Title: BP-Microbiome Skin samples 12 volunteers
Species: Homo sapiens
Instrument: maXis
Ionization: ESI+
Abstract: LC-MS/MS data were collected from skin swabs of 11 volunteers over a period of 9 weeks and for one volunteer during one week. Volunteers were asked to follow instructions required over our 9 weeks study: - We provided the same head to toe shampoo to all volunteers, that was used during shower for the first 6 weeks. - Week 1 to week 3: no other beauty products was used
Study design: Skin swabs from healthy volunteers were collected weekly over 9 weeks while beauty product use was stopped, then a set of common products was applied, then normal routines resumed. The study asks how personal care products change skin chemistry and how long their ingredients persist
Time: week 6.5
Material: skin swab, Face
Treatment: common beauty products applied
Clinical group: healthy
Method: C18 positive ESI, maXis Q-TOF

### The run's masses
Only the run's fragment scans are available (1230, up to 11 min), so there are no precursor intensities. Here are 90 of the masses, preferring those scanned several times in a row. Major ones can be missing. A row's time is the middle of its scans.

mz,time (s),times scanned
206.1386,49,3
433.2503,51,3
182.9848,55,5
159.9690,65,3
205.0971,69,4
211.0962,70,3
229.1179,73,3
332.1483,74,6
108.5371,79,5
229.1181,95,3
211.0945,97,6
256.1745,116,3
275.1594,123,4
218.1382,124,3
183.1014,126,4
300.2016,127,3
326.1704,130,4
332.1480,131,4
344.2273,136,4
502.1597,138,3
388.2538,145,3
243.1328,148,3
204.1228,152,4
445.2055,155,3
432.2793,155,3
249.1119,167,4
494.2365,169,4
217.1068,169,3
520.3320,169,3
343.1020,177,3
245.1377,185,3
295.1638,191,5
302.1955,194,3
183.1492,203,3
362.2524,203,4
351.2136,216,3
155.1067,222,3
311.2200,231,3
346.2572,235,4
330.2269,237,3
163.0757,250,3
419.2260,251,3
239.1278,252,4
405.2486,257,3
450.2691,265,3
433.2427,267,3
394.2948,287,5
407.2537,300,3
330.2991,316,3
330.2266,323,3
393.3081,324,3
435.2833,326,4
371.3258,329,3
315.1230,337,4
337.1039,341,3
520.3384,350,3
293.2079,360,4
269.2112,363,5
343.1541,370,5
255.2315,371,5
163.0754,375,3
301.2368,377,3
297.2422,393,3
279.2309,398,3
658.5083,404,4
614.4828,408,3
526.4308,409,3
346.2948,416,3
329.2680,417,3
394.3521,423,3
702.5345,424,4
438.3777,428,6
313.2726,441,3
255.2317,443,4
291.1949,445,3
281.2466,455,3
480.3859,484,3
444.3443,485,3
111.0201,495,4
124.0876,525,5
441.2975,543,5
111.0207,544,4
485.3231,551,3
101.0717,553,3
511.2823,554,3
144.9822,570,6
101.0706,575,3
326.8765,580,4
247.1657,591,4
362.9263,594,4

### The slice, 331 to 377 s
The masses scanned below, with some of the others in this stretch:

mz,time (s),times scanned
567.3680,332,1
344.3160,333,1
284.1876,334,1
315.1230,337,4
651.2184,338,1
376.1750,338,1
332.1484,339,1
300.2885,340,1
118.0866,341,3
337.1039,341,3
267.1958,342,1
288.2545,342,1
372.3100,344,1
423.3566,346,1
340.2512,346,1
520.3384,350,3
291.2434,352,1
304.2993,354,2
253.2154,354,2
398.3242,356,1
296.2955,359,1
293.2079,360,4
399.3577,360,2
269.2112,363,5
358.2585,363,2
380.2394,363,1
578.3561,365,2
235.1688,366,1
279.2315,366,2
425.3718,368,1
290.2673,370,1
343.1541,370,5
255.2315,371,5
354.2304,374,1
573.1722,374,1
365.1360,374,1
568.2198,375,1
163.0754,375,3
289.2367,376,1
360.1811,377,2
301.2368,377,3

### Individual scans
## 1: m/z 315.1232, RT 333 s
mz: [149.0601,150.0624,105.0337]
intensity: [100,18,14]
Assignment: [M+H]+ of C18H18O5, probably Diethylene glycol dibenzoate, O=C(OCCOCCOC(=O)c1ccccc1)c1ccccc1. This scan alone may not settle the call. Confidence 0.87.
Candidates for C18H18O5 [M+H]+, with the chance of each:
- Diethylene glycol dibenzoate, O=C(OCCOCCOC(=O)c1ccccc1)c1ccccc1 (87%)
- not listed (13%)
Annotated peaks:
- 149.0601: C9H9O2+ (piece *CCOC(=O)c1ccccc1)
- 105.0337: C7H5O+ benzoyl

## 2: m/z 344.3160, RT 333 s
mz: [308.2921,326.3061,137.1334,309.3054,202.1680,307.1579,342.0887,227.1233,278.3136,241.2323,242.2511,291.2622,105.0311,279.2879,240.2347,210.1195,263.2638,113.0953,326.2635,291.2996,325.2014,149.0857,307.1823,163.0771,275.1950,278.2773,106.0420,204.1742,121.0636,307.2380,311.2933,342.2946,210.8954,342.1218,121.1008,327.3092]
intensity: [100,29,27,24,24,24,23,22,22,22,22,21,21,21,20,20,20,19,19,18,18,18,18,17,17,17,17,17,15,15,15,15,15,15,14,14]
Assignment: The ion is C20H42NO3+. Some main peaks are unassigned, so the spectrum may be mixed.

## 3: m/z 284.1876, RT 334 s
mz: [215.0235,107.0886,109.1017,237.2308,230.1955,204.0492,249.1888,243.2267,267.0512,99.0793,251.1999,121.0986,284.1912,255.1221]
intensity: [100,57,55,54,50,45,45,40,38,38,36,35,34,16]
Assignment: Tentative composition C15H26NO4+. The call may need more than this one scan. Some main peaks are unassigned, so the spectrum may be mixed.

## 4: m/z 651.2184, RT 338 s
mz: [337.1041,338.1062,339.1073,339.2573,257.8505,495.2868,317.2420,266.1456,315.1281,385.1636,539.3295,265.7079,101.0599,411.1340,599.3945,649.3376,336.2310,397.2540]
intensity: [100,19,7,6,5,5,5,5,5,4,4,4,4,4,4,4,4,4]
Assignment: Elutes with scan 1, and the two masses fit one molecule, C18H18O5, as [M+H]+ there and [2M+Na]+ here. That would make the ion C36H36NaO10+.
Annotated peaks:
- 411.1340: C28H20NaO2+
- 397.2540: C29H33O+
- 315.1281: C11H23O10+
- 101.0599: C5H9O2+

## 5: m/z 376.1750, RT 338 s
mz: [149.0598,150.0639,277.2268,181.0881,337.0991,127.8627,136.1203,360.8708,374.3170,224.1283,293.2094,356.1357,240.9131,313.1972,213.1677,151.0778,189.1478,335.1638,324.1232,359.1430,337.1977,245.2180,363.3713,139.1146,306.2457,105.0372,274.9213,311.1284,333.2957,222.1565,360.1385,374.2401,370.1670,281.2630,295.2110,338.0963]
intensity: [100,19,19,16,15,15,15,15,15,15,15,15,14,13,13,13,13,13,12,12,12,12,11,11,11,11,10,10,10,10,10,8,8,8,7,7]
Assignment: Tentative composition C20H26NO6+. Some main peaks are unassigned, so the spectrum may be mixed.

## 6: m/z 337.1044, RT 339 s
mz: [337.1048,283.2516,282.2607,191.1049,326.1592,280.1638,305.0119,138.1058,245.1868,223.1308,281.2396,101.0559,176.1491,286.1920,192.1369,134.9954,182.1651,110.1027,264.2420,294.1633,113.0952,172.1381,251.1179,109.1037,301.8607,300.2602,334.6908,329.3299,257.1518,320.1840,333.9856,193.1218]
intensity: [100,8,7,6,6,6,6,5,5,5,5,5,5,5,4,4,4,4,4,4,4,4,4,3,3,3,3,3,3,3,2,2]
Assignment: Appears at about the same time as scan 1, and the two masses fit one molecule, C18H18O5, as [M+H]+ there and [M+Na]+ here. The ion is then C18H18NaO5+.

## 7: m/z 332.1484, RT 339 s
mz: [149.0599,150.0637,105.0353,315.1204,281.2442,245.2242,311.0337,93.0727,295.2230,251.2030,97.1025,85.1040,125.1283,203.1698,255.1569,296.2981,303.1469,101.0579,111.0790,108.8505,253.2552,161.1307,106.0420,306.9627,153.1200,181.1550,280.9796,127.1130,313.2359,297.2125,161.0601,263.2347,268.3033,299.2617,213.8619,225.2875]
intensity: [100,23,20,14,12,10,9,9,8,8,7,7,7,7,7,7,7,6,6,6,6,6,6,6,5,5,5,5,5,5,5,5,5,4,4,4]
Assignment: Elutes with scan 1, and together they fit one molecule, C18H18O5, as [M+H]+ there and [M+NH4]+ here. That would make the ion C18H22NO5+.
Annotated peaks:
- 315.1204: C18H19O5+ (NH3 lost)
- 161.0601: C10H9O2+
- 149.0599: C9H9O2+
- 127.1130: C8H15O+
- 111.0790: C7H11O+
- 97.1025: C7H13+

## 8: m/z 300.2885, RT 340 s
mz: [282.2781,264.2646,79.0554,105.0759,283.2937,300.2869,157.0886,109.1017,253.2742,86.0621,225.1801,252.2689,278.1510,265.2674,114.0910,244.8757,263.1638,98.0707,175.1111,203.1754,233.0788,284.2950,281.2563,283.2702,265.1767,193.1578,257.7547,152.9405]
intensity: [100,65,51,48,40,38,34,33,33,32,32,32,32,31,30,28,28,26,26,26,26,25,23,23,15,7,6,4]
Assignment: Tentative composition C18H38NO2+.

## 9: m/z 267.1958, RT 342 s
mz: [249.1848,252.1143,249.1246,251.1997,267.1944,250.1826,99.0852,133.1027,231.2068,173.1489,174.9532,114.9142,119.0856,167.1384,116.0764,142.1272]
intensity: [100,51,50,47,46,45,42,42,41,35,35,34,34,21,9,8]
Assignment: Tentative composition C16H27O3+. This scan alone may not settle the call. Some main peaks are unassigned, so the spectrum may be mixed.

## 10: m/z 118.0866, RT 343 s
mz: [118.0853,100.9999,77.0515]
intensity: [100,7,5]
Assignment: Tentative composition C5H12NO2+. This scan alone may not settle the call.

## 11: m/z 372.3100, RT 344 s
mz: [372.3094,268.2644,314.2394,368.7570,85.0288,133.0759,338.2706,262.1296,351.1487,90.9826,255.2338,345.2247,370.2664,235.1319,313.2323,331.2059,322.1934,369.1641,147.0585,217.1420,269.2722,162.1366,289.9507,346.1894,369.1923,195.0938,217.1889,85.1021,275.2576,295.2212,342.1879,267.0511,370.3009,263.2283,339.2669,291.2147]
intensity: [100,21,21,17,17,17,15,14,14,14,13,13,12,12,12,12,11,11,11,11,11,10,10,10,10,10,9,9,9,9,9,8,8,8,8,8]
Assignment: Tentative composition C21H42NO4+. This scan alone may not settle the call. Some main peaks are unassigned, so the spectrum may be mixed.

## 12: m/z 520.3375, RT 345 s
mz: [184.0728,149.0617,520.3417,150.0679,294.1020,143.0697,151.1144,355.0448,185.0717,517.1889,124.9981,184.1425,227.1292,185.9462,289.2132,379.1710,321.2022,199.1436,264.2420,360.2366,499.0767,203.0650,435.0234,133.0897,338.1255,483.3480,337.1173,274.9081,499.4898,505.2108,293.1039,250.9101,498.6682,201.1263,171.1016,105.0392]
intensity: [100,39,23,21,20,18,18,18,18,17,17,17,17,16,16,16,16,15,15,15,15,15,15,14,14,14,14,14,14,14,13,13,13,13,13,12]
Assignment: Tentative composition C26H51NO7P+. This scan alone may not settle the call. Some main peaks are unassigned, so the spectrum may be mixed.

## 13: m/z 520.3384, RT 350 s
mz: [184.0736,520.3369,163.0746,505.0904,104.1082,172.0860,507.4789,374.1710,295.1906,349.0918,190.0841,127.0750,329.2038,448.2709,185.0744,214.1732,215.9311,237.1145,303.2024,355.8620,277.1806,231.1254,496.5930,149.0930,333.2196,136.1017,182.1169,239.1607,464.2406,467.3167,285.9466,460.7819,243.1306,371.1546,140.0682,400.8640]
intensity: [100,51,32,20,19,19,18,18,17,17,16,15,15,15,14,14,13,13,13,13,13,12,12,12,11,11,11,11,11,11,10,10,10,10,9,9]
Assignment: [M+H]+ of LPC 18:2, C26H50NO7P (rule-based lipid annotation). The chain is known only by its carbons and double bonds.
Annotated peaks:
- 520.3369: C26H51NO7P+ (precursor)
- 333.2196: C17H34O4P+
- 295.1906: C17H27O4+
- 277.1806: C17H25O3+
- 184.0736: C5H15NO4P+
- 182.1169: C10H16NO2+
- 163.0746: C10H11O2+
- 127.0750: C7H11O2+
- 104.1082: C5H14NO+

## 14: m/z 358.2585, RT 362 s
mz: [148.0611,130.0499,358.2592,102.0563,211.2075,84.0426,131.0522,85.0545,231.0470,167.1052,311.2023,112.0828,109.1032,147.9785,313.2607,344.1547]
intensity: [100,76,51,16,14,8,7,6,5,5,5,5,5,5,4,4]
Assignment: Likely 2-(tetradecanoylamino)pentanedioic acid, CCCCCCCCCCCCCC(=O)NC(CCC(=O)O)C(=O)O or a close isomer (C19H35NO5, [M+H]+). Confidence 0.79.
Annotated peaks:
- 358.2592: C19H36NO5+ (precursor)
- 167.1052: C10H15O2+
- 148.0611: C5H10NO4+
- 130.0499: C5H8NO3+
- 102.0563: C4H8NO2+

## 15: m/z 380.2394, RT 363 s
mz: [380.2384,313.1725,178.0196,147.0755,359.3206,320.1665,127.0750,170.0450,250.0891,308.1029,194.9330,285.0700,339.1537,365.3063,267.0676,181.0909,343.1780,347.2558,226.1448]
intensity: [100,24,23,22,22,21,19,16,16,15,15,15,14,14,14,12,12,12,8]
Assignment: Elutes with scan 14, and the two masses fit one molecule, C19H35NO5, as [M+H]+ there and [M+Na]+ here. That would make the ion C19H35NNaO5+.

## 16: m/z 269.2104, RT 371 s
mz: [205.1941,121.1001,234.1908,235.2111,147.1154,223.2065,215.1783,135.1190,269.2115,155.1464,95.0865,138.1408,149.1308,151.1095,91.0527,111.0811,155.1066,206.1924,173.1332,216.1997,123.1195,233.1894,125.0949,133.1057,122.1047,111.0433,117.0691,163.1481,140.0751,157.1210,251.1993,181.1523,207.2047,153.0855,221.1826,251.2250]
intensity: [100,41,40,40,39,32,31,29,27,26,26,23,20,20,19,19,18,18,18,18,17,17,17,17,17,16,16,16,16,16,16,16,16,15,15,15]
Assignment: The ion is C16H29O3+. Confidence 0.96.
Annotated peaks:
- 269.2115: C16H29O3+ (precursor)
- 251.1993: C16H27O2+ (H2O lost)
- 233.1894: C16H25O+ (2 H2O lost)
- 223.2065: C15H27O+ (CH2O2 lost)
- 215.1783: C16H23+ (3 H2O lost)
- 205.1941: C15H25+ (CH2O2 + H2O lost)
- 173.1332: C13H17+
- 163.1481: C12H19+
- 157.1210: C9H17O2+
- 155.1066: C9H15O2+
- 147.1154: C11H15+
- 125.0949: C8H13O+
- 121.1001: C9H13+
- 117.0691: C9H9+
- 111.0811: C7H11O+
- 111.0433: C6H7O2+
- 95.0865: C7H11+
- 91.0527: C7H7+

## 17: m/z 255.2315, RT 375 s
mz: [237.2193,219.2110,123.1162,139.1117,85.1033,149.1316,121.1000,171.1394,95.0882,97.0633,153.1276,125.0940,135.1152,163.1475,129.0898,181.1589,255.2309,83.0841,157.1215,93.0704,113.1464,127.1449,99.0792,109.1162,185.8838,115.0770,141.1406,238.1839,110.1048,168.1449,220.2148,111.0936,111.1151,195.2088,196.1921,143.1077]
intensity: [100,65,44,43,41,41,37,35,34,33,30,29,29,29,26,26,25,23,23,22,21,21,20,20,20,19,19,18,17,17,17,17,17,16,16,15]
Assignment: The ion is C16H31O2+. Confidence 1.00.
Annotated peaks:
- 255.2309: C16H31O2+ (precursor)
- 237.2193: C16H29O+ (H2O lost)
- 219.2110: C16H27+ (2 H2O lost)
- 195.2088: C14H27+ (C2H4O2 lost)
- 181.1589: C12H21O+ (C4H10O lost)
- 171.1394: C10H19O2+ (C6H12 lost)
- 157.1215: C9H17O2+ (C7H14 lost)
- 153.1276: C10H17O+
- 143.1077: C8H15O2+
- 139.1117: C9H15O+
- 135.1152: C10H15+
- 129.0898: C7H13O2+
- 123.1162: C9H15+
- 121.1000: C9H13+
- 99.0792: C6H11O+
- 97.0633: C6H9O+
- 93.0704: C7H9+
- 83.0841: C6H11+

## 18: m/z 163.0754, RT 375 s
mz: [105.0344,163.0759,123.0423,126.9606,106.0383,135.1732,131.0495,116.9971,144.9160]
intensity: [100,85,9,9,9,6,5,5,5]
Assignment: Likely formula C10H10O2 ([M+H]+, ion C10H11O2+). Confidence 0.95.
Candidates for C10H10O2 [M+H]+, with the chance of each:
- Allyl benzoate, C=CCOC(=O)c1ccccc1 (39%)
- [6-(2-methoxyethenyl)cyclohexa-2,4-dien-1-ylidene]methanone, COC=CC1C=CC=CC1=C=O (11%)
- cyclopropyl benzoate, O=C(OC1CC1)c1ccccc1 (9%)
- not listed (41%)
Annotated peaks:
- 163.0759: C10H11O2+ (precursor)
- 131.0495: C9H7O+ (CH4O lost)
- 105.0344: C7H5O+ (C3H6O lost)

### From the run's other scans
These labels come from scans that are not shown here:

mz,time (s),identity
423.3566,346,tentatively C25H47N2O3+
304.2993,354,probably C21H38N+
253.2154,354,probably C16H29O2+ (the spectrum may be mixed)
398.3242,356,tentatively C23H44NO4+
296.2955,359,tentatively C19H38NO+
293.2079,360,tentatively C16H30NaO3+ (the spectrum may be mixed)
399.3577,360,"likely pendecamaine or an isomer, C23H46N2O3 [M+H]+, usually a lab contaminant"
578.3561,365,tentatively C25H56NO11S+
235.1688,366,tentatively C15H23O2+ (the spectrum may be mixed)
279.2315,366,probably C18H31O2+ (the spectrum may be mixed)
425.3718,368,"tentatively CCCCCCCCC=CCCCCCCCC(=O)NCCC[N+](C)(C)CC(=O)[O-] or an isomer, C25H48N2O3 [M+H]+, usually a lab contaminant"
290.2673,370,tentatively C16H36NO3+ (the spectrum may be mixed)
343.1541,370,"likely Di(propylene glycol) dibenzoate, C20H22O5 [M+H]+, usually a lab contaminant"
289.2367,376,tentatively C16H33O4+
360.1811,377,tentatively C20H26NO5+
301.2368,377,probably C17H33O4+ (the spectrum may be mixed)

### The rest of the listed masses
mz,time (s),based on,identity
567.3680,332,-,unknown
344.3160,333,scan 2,probably C20H42NO3+ (the spectrum may be mixed)
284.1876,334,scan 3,tentatively C15H26NO4+ (the spectrum may be mixed)
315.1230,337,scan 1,"likely Diethylene glycol dibenzoate, C18H18O5 [M+H]+, usually a lab contaminant"
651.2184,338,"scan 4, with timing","probably [2M+Na]+ of the molecule that gives 315.1230 (likely Diethylene glycol dibenzoate), usually a lab contaminant"
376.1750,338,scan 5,tentatively C20H26NO6+ (the spectrum may be mixed)
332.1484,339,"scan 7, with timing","probably [M+NH4]+ of the molecule that gives 315.1230 (likely Diethylene glycol dibenzoate), usually a lab contaminant"
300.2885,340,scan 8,tentatively C18H38NO2+
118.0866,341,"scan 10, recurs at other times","tentatively C5H12NO2+ (perhaps background, or a peak's tail)"
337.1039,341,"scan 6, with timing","probably [M+Na]+ of the molecule that gives 315.1230 (likely Diethylene glycol dibenzoate), usually a lab contaminant"
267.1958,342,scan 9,tentatively C16H27O3+ (the spectrum may be mixed)
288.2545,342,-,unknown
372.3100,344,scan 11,tentatively C21H42NO4+ (the spectrum may be mixed)
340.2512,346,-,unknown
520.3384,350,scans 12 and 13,"LPC 18:2, C26H50NO7P [M+H]+"
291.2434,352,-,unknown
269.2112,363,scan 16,C16H29O3+
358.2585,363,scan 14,"likely 2-(tetradecanoylamino)pentanedioic acid or an isomer, C19H35NO5 [M+H]+"
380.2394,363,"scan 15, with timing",probably [M+Na]+ of the molecule that gives 358.2585 (likely 2-(tetradecanoylamino)pentanedioic acid or an isomer)
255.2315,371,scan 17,C16H31O2+
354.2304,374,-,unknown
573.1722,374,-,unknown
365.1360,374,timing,"probably [M+Na]+ of the molecule that gives 343.1541 (likely Di(propylene glycol) dibenzoate), usually a lab contaminant"
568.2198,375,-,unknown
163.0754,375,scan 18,probably C10H10O2 [M+H]+

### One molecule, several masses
- At 337 s, 4 masses probably come from one molecule, likely Diethylene glycol dibenzoate (C18H18O5), usually a lab contaminant: 315.1230 [M+H]+, 337.1039 [M+Na]+, 332.1484 [M+NH4]+ and 651.2184 [2M+Na]+.
- At 363 s, 2 masses probably come from one molecule, likely 2-(tetradecanoylamino)pentanedioic acid or an isomer (C19H35NO5): 358.2585 [M+H]+ and 380.2394 [M+Na]+.
- At 370 s, 2 masses probably come from one molecule, likely Di(propylene glycol) dibenzoate (C20H22O5), usually a lab contaminant: 343.1541 [M+H]+ and 365.1360 [M+Na]+.